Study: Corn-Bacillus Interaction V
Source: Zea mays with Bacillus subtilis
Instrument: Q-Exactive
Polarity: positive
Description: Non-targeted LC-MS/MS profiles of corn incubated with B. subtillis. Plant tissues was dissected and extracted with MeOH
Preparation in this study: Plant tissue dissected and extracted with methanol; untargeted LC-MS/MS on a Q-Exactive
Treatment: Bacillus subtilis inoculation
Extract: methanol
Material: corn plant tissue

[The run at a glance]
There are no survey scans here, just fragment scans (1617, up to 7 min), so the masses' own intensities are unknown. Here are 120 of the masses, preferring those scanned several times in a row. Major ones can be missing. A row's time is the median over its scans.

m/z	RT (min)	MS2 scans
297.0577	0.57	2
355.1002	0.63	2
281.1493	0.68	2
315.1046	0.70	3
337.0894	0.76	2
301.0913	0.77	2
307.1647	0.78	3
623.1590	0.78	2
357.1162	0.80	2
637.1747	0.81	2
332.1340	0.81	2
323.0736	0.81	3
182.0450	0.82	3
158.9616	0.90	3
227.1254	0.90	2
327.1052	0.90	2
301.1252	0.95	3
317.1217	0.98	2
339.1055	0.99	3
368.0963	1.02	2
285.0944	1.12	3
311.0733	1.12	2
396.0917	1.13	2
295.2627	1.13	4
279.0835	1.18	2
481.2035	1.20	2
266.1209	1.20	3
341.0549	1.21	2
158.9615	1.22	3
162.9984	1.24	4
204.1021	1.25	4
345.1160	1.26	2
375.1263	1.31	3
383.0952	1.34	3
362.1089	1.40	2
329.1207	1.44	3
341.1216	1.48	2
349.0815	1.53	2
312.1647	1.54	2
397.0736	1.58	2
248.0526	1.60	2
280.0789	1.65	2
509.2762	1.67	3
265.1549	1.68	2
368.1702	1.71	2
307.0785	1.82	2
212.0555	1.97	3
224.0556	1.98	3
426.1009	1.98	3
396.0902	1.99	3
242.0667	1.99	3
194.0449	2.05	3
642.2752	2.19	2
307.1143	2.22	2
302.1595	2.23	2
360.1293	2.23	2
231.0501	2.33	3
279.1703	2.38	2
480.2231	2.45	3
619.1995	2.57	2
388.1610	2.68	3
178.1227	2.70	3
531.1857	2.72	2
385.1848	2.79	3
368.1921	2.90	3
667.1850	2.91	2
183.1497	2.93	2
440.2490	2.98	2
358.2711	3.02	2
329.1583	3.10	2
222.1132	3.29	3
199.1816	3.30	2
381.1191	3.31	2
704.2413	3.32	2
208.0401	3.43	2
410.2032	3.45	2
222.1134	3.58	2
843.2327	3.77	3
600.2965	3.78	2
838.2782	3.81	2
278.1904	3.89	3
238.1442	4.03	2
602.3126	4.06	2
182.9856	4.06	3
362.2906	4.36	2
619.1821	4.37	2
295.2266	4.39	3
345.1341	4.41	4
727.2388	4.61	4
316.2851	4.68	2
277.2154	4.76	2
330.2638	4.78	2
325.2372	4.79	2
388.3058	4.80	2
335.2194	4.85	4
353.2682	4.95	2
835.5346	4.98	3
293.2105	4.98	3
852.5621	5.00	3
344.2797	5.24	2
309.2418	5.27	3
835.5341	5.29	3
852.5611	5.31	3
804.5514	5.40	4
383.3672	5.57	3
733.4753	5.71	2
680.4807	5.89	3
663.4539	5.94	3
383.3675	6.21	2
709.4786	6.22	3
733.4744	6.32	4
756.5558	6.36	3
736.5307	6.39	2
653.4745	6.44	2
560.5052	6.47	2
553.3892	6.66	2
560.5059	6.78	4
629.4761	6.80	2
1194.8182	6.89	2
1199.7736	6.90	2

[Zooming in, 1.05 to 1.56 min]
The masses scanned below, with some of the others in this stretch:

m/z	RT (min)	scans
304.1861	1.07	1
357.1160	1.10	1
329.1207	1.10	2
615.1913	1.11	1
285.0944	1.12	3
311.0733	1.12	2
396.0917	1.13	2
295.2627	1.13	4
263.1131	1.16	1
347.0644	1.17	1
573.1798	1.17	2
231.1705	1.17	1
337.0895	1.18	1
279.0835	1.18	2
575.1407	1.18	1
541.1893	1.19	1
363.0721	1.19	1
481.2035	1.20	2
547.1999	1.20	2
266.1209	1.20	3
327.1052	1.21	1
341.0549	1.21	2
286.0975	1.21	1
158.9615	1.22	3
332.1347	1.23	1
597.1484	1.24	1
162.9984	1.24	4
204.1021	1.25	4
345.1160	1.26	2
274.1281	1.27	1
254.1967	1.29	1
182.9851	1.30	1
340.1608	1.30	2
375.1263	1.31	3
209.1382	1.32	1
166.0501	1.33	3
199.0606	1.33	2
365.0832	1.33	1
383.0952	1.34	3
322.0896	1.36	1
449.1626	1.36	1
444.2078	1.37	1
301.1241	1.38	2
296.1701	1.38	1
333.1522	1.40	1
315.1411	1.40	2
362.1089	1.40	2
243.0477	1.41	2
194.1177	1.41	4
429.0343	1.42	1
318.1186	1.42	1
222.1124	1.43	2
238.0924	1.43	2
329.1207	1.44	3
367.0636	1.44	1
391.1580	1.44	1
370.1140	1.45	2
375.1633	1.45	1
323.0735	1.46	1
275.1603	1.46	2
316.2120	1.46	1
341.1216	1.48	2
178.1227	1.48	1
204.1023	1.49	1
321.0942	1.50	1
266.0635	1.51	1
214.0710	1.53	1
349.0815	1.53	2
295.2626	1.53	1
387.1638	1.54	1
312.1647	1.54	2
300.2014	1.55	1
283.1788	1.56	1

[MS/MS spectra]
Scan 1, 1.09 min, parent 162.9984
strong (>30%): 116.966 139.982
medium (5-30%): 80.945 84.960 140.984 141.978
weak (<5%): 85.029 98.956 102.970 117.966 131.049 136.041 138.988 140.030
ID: Reads as inorganic or metal-containing ion.

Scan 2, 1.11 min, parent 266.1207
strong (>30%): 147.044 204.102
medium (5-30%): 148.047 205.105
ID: Likely formula C14H20NO2S ([M]+, ion C14H20NO2S+).
Assigned peaks: m/z 147.044 C9H7O2+ (C5H13NS lost); m/z 204.102 C12H14NO2+ (C2H6S lost)
Structure candidates for C14H20NO2S [M]+, most likely first: 24% C[S+](C)CCCNC(=O)C=Cc1ccc(O)cc1 (in silico); 76% something else

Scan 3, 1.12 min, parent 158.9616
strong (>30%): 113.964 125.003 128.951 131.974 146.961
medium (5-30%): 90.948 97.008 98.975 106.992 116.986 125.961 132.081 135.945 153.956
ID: Reads as salt cluster ion.

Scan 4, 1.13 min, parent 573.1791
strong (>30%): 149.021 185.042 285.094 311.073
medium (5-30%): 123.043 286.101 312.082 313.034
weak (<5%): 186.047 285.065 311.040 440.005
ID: Likely formula C23H34O15 ([M+Na]+, ion C23H34NaO15+).
Assigned peaks: m/z 149.021 C6H6NaO3+; m/z 185.042 C6H10NaO5+; m/z 285.094 C11H18NaO7+; m/z 311.040 C13H11O9+; m/z 311.073 C12H16NaO8+; m/z 312.082 C12H17NaO8+•; m/z 313.034 C16H9O7+

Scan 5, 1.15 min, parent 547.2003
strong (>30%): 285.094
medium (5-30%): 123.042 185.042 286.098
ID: The ion is C22H36NaO14+.
Assigned peaks: m/z 123.042 C5H8NaO2+; m/z 185.042 C6H10NaO5+; m/z 285.094 C11H18NaO7+

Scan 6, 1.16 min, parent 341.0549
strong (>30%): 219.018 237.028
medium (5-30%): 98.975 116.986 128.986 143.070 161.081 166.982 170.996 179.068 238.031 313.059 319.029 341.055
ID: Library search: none. Candidate ion formulas, none certain: C12H13N4O6S+, score 0.51; C11H19O8P2+, score 0.46. If right, neutral C12H12N4O6S, [M+H]+. If C12H13N4O6S+: assigned ions: 313.059 C11H13N4O5S+, 237.028 C5H9N4O5S+, 219.018 C5H7N4O4S+, 98.975 H3O4S+. Losses from the precursor: CO to 313.059.

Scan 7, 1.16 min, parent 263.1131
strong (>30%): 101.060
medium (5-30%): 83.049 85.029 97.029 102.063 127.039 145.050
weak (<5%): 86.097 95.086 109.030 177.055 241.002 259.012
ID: Likely formula C11H18O7 ([M+H]+, ion C11H19O7+).
Assigned peaks: m/z 83.049 C5H7O+ (C6H12O6 lost); m/z 85.029 C4H5O2+ (C7H14O5 lost); m/z 97.029 C5H5O2+ (C6H14O5 lost); m/z 101.060 C5H9O2+ (C6H10O5 lost); m/z 127.039 C6H7O3+ (C5H12O4 lost); m/z 145.050 C6H9O4+ (C5H10O3 lost)

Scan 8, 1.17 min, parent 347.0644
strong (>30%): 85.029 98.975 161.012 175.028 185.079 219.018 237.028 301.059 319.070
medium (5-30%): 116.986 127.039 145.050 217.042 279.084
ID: Reads as metal adduct ion.

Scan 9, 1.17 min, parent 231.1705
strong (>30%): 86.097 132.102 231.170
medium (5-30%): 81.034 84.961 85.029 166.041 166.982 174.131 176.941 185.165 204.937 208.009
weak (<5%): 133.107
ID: Likely formula C11H22N2O3 ([M+H]+, ion C11H23N2O3+). Class: Carboxylic acids and derivatives.
Assigned peaks: m/z 81.034 C5H5O+; m/z 85.029 C4H5O2+ (C7H18N2O lost); m/z 86.097 C5H12N+ (C6H11NO3 lost); m/z 132.102 C6H14NO2+ (C5H9NO lost); m/z 185.165 C10H21N2O+ (CH2O2 lost); m/z 231.170 C11H23N2O3+ precursor
Structure candidates for C11H22N2O3 [M+H]+, most likely first: 14% 2-(5-aminopentanoylamino)-4-methylpentanoic acid, CC(C)CC(NC(=O)CCCCN)C(=O)O; 4% Valylleucine, CC(C)CC(NC(=O)C(N)C(C)C)C(=O)O; 4% 2-(3-isobutylureido)-3-methylpentanoic acid, CCC(C)C(NC(=O)NCC(C)C)C(=O)O; 78% something else

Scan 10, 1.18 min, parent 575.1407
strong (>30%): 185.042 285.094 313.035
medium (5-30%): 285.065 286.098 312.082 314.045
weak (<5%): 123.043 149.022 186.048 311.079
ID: Tentative composition C21H26ClF2N8O5S+.
Structure candidates for C21H25ClF2N8O5S [M+H]+, most likely first: 34% COc1ncnc(OC)c1-n1c(NS(=O)(=O)C(C)C(OC)c2ncc(Cl)cn2)nnc1C1CCC1C(F)F; 66% something else

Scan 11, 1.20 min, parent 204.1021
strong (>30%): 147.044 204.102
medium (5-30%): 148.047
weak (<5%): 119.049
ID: The ion is C12H14NO2+.
Assigned peaks: m/z 147.044 C9H7O2+ (C3H7N lost); m/z 204.102 C12H14NO2+ precursor

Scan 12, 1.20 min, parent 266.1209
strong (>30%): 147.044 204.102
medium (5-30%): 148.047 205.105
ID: Likely formula C14H20NO2S ([M]+, ion C14H20NO2S+).
Assigned peaks: m/z 147.044 C9H7O2+ (C5H13NS lost); m/z 204.102 C12H14NO2+ (C2H6S lost)
Structure candidates for C14H20NO2S [M]+, most likely first: 24% C[S+](C)CCCNC(=O)C=Cc1ccc(O)cc1 (in silico); 76% something else

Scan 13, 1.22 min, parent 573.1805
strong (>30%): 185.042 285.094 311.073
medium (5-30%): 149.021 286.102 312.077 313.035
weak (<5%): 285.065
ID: Likely formula C23H34O15 ([M+Na]+, ion C23H34NaO15+).
Assigned peaks: m/z 149.021 C6H6NaO3+; m/z 185.042 C6H10NaO5+; m/z 285.094 C11H18NaO7+; m/z 311.073 C12H16NaO8+; m/z 313.035 C16H9O7+

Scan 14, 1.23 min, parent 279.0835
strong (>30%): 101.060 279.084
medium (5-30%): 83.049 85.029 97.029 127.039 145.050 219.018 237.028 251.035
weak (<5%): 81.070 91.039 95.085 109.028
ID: Tentatively phenylglucoside, OCC1OC(Oc2ccccc2)C(O)C(O)C1O or a related isomer (C12H16O6, [M+Na]+). Another ion of the same compound would help confirm this.
Assigned peaks: m/z 81.070 C6H9+ (C6H7NaO6 lost); m/z 83.049 C5H7O+ (C7H9NaO5 lost); m/z 85.029 C4H5O2+ (C8H11NaO4 lost); m/z 91.039 C3H7O3+ (C9H9NaO3 lost); m/z 97.029 C5H5O2+ (C7H11NaO4 lost); m/z 101.060 C5H9O2+ (C7H7NaO4 lost); m/z 109.028 C6H5O2+ (C6H11NaO4 lost); m/z 127.039 C6H7O3+ (C6H9NaO3 lost); m/z 145.050 C6H9O4+ (C6H7NaO2 lost); m/z 279.084 C12H16NaO6+ precursor

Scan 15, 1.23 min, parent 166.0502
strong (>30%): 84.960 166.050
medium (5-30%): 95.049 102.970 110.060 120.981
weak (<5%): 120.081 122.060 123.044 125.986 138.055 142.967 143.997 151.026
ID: Likely calcium adduct ion: CaC2H12N3O3+.

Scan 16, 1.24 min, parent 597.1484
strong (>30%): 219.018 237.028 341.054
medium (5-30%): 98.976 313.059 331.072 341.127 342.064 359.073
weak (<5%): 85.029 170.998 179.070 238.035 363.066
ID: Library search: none. No confident formula.

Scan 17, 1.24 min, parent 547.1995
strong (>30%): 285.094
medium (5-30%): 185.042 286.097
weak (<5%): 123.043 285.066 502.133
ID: The ion is C22H36NaO14+.
Assigned peaks: m/z 185.042 C6H10NaO5+; m/z 285.094 C11H18NaO7+

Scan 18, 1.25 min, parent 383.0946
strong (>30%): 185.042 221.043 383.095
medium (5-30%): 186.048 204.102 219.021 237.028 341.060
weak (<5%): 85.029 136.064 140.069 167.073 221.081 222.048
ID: Likely Benzoic acid + 1O, 2MeO, O-Hex, COc1cc(C(=O)OC2OC(CO)C(O)C(O)C2O)cc(OC)c1O or a close isomer (C15H20O10, [M+Na]+).
Assigned peaks: m/z 185.042 C6H10NaO5+ (C9H10O5 lost); m/z 221.043 C9H10NaO5+ (C6H10O5 lost); m/z 383.095 C15H20NaO10+ precursor
Structure candidates for C15H20O10 [M+Na]+, most likely first: 6% Benzoic acid + 1O, 2MeO, O-Hex, COc1cc(C(=O)OC2OC(CO)C(O)C(O)C2O)cc(OC)c1O; 5% Glucosyringic acid, COc1cc(C(=O)O)cc(OC)c1OC1OC(CO)C(O)C(O)C1O; 3% COc1cc(C(=O)OC2OC(CO)C(O)C(O)C2O)cc(O)c1OC; 86% something else

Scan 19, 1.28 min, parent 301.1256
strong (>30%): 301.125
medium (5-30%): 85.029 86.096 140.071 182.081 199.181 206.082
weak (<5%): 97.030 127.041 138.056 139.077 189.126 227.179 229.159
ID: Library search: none. No confident formula. Low-mass fragments fit 140.071 C7H10NO2+, 86.096 C5H12N+, 85.029 C4H5O2+. Possible markers: 86.096 (leucine or isoleucine immonium).

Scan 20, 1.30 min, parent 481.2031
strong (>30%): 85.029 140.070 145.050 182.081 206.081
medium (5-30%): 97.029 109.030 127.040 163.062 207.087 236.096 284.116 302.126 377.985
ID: Likely formula C19H29NO12 ([M+NH4]+, ion C19H33N2O12+).
Assigned peaks: m/z 85.029 C4H5O2+; m/z 97.029 C5H5O2+; m/z 140.070 C7H10NO2+; m/z 145.050 C6H9O4+; m/z 182.081 C9H12NO3+; m/z 206.081 C11H12NO3+

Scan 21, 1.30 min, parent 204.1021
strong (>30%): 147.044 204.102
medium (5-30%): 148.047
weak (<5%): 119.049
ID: The ion is C12H14NO2+.
Assigned peaks: m/z 147.044 C9H7O2+ (C3H7N lost); m/z 204.102 C12H14NO2+ precursor

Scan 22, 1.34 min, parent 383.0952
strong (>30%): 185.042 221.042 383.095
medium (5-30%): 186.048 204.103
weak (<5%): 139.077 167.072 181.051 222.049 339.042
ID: Likely formula C15H20O10 ([M+Na]+, ion C15H20NaO10+).
Assigned peaks: m/z 185.042 C6H10NaO5+ (C9H10O5 lost); m/z 221.042 C9H10NaO5+ (C6H10O5 lost); m/z 383.095 C15H20NaO10+ precursor
Structure candidates for C15H20O10 [M+Na]+, most likely first: 7% Benzoic acid + 1O, 2MeO, O-Hex, COc1cc(C(=O)OC2OC(CO)C(O)C(O)C2O)cc(OC)c1O; 6% Glucosyringic acid, COc1cc(C(=O)O)cc(OC)c1OC1OC(CO)C(O)C(O)C1O; 87% something else

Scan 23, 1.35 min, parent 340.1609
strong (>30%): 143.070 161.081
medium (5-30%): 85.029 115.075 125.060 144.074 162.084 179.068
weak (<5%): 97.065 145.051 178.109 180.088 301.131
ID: Likely formula C13H22O9 ([M+NH4]+, ion C13H26NO9+).
Assigned peaks: m/z 85.029 C4H5O2+; m/z 115.075 C6H11O2+; m/z 125.060 C7H9O2+; m/z 143.070 C7H11O3+ (C6H15NO6 lost); m/z 161.081 C7H13O4+ (C6H13NO5 lost)

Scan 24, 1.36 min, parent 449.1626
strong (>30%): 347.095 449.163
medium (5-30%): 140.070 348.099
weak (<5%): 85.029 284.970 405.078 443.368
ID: Likely formula C17H30O12 ([M+Na]+, ion C17H30NaO12+). Another ion of the same compound would help confirm this.
Assigned peaks: m/z 347.095 C12H20NaO10+ (C5H10O2 lost); m/z 449.163 C17H30NaO12+ precursor

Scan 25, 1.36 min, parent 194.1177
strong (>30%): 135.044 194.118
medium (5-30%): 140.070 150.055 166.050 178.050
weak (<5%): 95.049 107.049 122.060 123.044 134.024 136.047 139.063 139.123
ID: The ion is C11H16NO2+.
Assigned peaks: m/z 95.049 C6H7O+ (C5H9NO lost); m/z 107.049 C7H7O+ (C4H9NO lost); m/z 123.044 C7H7O2+ (C4H9N lost); m/z 135.044 C8H7O2+ (C3H9N lost); m/z 140.070 C7H10NO2+ (C4H6 lost); m/z 150.055 C8H8NO2+ (C3H8 lost); m/z 194.118 C11H16NO2+ precursor

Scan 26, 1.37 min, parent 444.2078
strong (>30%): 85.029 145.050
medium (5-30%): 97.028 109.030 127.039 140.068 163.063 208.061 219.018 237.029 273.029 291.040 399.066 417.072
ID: Appears at about the same time as scan 24, and together they fit one molecule, C17H30O12, as [M+Na]+ there and [M+NH4]+ here. So this ion is probably C17H34NO12+.
Assigned peaks: m/z 85.029 C4H5O2+; m/z 97.028 C5H5O2+; m/z 127.039 C6H7O3+; m/z 145.050 C6H9O4+; m/z 208.061 C10H10NO4+

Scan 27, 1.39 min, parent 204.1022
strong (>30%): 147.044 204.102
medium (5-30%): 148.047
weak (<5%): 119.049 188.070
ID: The ion is C12H14NO2+.
Assigned peaks: m/z 147.044 C9H7O2+ (C3H7N lost); m/z 204.102 C12H14NO2+ precursor

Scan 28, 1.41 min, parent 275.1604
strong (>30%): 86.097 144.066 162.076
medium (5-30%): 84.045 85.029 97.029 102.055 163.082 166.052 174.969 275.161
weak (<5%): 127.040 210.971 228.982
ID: Likely formula C12H22N2O5 ([M+H]+, ion C12H23N2O5+).
Assigned peaks: m/z 84.045 C4H6NO+ (C8H17NO4 lost); m/z 85.029 C4H5O2+ (C8H18N2O3 lost); m/z 86.097 C5H12N+ (C7H11NO5 lost); m/z 102.055 C4H8NO2+ (C8H15NO3 lost); m/z 144.066 C6H10NO3+ (C6H13NO2 lost); m/z 162.076 C6H12NO4+ (C6H11NO lost); m/z 275.161 C12H23N2O5+ precursor
Structure candidates for C12H22N2O5 [M+H]+, most likely first: 11% COC(=O)C(CCC(=O)O)NC(=O)C(N)CC(C)C (in silico); 89% something else

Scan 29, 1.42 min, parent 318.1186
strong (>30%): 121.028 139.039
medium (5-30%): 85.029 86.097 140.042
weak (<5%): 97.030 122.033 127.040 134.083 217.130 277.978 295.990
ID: Tentatively Benzoic acid + 1O, O-Hex, O=C(O)c1ccc(OC2OC(CO)C(O)C(O)C2O)cc1 or a related isomer (C13H16O8, [M+NH4]+). Class: Organooxygen compounds.
Assigned peaks: m/z 85.029 C4H5O2+; m/z 121.028 C7H5O2+ (C6H15NO6 lost); m/z 139.039 C7H7O3+ (C6H13NO5 lost)
Structure candidates for C13H16O8 [M+NH4]+, most likely first: 14% Benzoic acid + 1O, O-Hex, O=C(O)c1ccc(OC2OC(CO)C(O)C(O)C2O)cc1; 4% glucosyl salicylate, O=C(OC1OC(CO)C(O)C(O)C1O)c1ccccc1O; 4% 1-(4-Hydroxybenzoyl)glucose, O=C(OC1OC(CO)C(O)C(O)C1O)c1ccc(O)cc1; 78% something else

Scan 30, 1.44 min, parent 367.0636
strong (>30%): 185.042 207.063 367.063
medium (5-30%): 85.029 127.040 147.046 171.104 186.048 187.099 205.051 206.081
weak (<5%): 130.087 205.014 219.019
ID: Likely formula C14H16O10 ([M+Na]+, ion C14H16NaO10+).
Assigned peaks: m/z 85.029 C4H5O2+; m/z 127.040 C6H7O3+; m/z 185.042 C6H10NaO5+ (C8H6O5 lost); m/z 205.051 C11H9O4+ (C3H7NaO6 lost); m/z 207.063 C9H12NaO4+ (C5H4O6 lost); m/z 367.063 C14H16NaO10+ precursor
Structure candidates for C14H16O10 [M+Na]+, most likely first: 11% O=C(O)c1cc(OC2OC(CO)C(O)C(O)C2O)cc(C(=O)O)c1; 89% something else

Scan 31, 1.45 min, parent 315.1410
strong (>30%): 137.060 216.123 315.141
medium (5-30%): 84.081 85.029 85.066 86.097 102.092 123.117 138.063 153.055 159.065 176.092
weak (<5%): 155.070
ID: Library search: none. No confident formula. Low-mass fragments fit 123.117 C9H15+, 102.092 C5H12NO+, 86.097 C5H12N+, 85.029 C4H5O2+, 84.081 C5H10N+.

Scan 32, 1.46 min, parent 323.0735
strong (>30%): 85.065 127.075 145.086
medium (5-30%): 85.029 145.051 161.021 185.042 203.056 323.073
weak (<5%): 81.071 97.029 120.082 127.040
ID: Appears at about the same time as scan 29, and together they fit one molecule, C13H16O8, as [M+NH4]+ there and [M+Na]+ here. Tentatively Benzoic acid + 1O, O-Hex, O=C(O)c1ccccc1OC1OC(CO)C(O)C(O)C1O or a related isomer (C13H16O8, [M+Na]+).
Assigned peaks: m/z 85.029 C4H5O2+; m/z 85.065 C5H9O+; m/z 127.075 C7H11O2+ (C6H5NaO6 lost); m/z 145.086 C7H13O3+ (C6H3NaO5 lost); m/z 161.021 C7H6NaO3+ (C6H10O5 lost); m/z 185.042 C6H10NaO5+ (C7H6O3 lost); m/z 203.056 C8H11O6+ (C5H5NaO2 lost); m/z 323.073 C13H16NaO8+ precursor

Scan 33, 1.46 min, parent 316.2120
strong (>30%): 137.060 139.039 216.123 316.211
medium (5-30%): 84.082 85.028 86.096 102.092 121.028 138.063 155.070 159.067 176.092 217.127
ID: Tentatively COC(=O)CCC(=O)OCCN1C(C)(C)CC(O)CC1(C)C (C16H29NO5, [M+H]+).
Assigned peaks: m/z 85.028 C4H5O2+; m/z 86.096 C5H12N+; m/z 121.028 C7H5O2+; m/z 137.060 C8H9O2+; m/z 139.039 C7H7O3+; m/z 155.070 C8H11O3+ (C8H19NO2 lost); m/z 159.067 C10H9NO+•; m/z 176.092 C7H14NO4+ (C9H16O lost); m/z 216.123 C10H18NO4+ (C6H12O lost); m/z 316.211 C16H30NO5+ precursor
Structure candidates for C16H29NO5 [M+H]+, most likely first: 59% COC(=O)CCC(=O)OCCN1C(C)(C)CC(O)CC1(C)C; 10% C=C(CC(=O)OC)OOCCN1C(C)(C)CC(O)CC1(C)C; 31% something else

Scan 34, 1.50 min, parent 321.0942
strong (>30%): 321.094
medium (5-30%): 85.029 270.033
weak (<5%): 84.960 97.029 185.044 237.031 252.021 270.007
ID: The ion is C14H18NaO7+. Another ion of the same compound would help confirm this.

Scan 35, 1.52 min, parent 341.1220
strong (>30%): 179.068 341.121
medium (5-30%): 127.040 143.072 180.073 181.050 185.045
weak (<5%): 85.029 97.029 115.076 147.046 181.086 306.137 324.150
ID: Likely formula C14H22O8 ([M+Na]+, ion C14H22NaO8+).
Assigned peaks: m/z 127.040 C6H7O3+; m/z 179.068 C8H12NaO3+ (C6H10O5 lost); m/z 181.050 C9H9O4+; m/z 181.086 C10H13O3+ (C4H9NaO5 lost); m/z 185.045 C8H9O5+ (C6H13NaO3 lost); m/z 341.121 C14H22NaO8+ precursor

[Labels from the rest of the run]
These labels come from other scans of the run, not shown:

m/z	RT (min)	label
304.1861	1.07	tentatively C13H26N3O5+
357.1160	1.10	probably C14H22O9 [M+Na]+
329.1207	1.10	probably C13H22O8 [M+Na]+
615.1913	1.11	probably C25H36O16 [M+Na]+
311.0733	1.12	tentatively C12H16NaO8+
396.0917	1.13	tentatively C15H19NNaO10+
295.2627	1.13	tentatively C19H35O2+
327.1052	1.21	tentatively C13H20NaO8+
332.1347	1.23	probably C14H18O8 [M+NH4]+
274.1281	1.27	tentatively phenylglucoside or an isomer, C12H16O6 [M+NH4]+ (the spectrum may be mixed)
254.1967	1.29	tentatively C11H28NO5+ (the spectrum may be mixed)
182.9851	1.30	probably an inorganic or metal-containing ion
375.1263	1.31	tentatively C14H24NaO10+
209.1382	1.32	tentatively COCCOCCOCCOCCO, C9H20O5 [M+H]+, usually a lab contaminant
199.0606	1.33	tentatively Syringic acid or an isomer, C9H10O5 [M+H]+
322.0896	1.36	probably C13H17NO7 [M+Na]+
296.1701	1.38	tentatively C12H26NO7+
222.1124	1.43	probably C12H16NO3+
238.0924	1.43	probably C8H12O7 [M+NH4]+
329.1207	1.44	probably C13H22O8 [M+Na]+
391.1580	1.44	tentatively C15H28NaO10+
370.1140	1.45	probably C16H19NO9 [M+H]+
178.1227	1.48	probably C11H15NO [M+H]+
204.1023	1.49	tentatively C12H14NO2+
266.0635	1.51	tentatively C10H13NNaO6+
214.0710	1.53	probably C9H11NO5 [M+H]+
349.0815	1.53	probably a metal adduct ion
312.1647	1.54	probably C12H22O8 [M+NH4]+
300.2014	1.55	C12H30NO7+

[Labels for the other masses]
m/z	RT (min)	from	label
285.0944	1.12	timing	probably [M+Na]+ of the molecule that gives 263.1131 (C11H18O7)
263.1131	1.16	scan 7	probably C11H18O7 [M+H]+
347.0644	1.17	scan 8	probably a metal adduct ion
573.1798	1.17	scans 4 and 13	probably C23H34O15 [M+Na]+
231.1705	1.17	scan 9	probably C11H22N2O3 [M+H]+
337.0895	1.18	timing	probably [M+Na]+ of the molecule that gives 332.1347 (C14H18O8)
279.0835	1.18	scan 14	tentatively phenylglucoside or an isomer, C12H16O6 [M+Na]+
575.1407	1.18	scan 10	tentatively C21H26ClF2N8O5S+
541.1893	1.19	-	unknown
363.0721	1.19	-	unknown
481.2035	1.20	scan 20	probably C19H29NO12 [M+NH4]+
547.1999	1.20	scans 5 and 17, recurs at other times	C22H36NaO14+ (perhaps background, or a peak's tail)
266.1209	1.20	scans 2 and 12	probably C14H20NO2S [M]+
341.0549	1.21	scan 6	unknown
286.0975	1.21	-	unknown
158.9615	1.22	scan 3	probably a salt cluster ion
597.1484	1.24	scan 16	unknown
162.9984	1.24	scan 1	probably an inorganic or metal-containing ion
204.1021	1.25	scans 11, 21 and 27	C12H14NO2+
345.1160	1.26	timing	probably [M+Na]+ of the molecule that gives 340.1608 (C13H22O9)
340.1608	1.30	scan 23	probably C13H22O9 [M+NH4]+
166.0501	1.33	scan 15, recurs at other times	probably a calcium adduct ion (perhaps background, or a peak's tail)
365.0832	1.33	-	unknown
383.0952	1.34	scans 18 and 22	likely Benzoic acid + 1O, 2MeO, O-Hex or an isomer, C15H20O10 [M+Na]+
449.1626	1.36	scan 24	probably C17H30O12 [M+Na]+
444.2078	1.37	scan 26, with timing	probably [M+NH4]+ of the molecule that gives 449.1626 (C17H30O12)
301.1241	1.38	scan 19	unknown
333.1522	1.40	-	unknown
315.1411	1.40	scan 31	unknown
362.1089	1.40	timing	probably [M+NH4]+ of the molecule that gives 367.0636 (C14H16O10)
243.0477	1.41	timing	probably [M+Na]+ of the molecule that gives 238.0924 (C8H12O7)
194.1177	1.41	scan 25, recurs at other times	C11H16NO2+ (perhaps background, or a peak's tail)
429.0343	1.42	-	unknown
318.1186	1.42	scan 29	tentatively Benzoic acid + 1O, O-Hex or an isomer, C13H16O8 [M+NH4]+
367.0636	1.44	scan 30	probably C14H16O10 [M+Na]+
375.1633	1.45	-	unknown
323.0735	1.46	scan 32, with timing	probably [M+Na]+ of the molecule that gives 318.1186 (tentatively Benzoic acid + 1O, O-Hex or an isomer)
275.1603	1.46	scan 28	probably C12H22N2O5 [M+H]+
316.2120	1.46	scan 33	tentatively COC(=O)CCC(=O)OCCN1C(C)(C)CC(O)CC1(C)C, C16H29NO5 [M+H]+, usually a lab contaminant
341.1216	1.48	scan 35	probably C14H22O8 [M+Na]+
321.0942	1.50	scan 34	probably C14H18NaO7+
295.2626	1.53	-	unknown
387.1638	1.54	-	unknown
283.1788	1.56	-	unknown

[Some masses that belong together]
- At 1.16 min, 2 masses probably come from one molecule, C11H18O7: 263.1131 [M+H]+ and 285.0944 [M+Na]+.
- At 1.23 min, 2 masses probably come from one molecule, C14H18O8: 332.1347 [M+NH4]+ and 337.0895 [M+Na]+.
- At 1.30 min, 2 masses probably come from one molecule, C13H22O9: 340.1608 [M+NH4]+ and 345.1160 [M+Na]+.
- At 1.36 min, 2 masses probably come from one molecule, C17H30O12: 449.1626 [M+Na]+ and 444.2078 [M+NH4]+.
- At 1.42 min, 2 masses probably come from one molecule, tentatively Benzoic acid + 1O, O-Hex or an isomer (C13H16O8): 318.1186 [M+NH4]+ and 323.0735 [M+Na]+.
- At 1.43 min, 2 masses probably come from one molecule, C8H12O7: 238.0924 [M+NH4]+ and 243.0477 [M+Na]+.
- At 1.44 min, 2 masses probably come from one molecule, C14H16O10: 367.0636 [M+Na]+ and 362.1089 [M+NH4]+.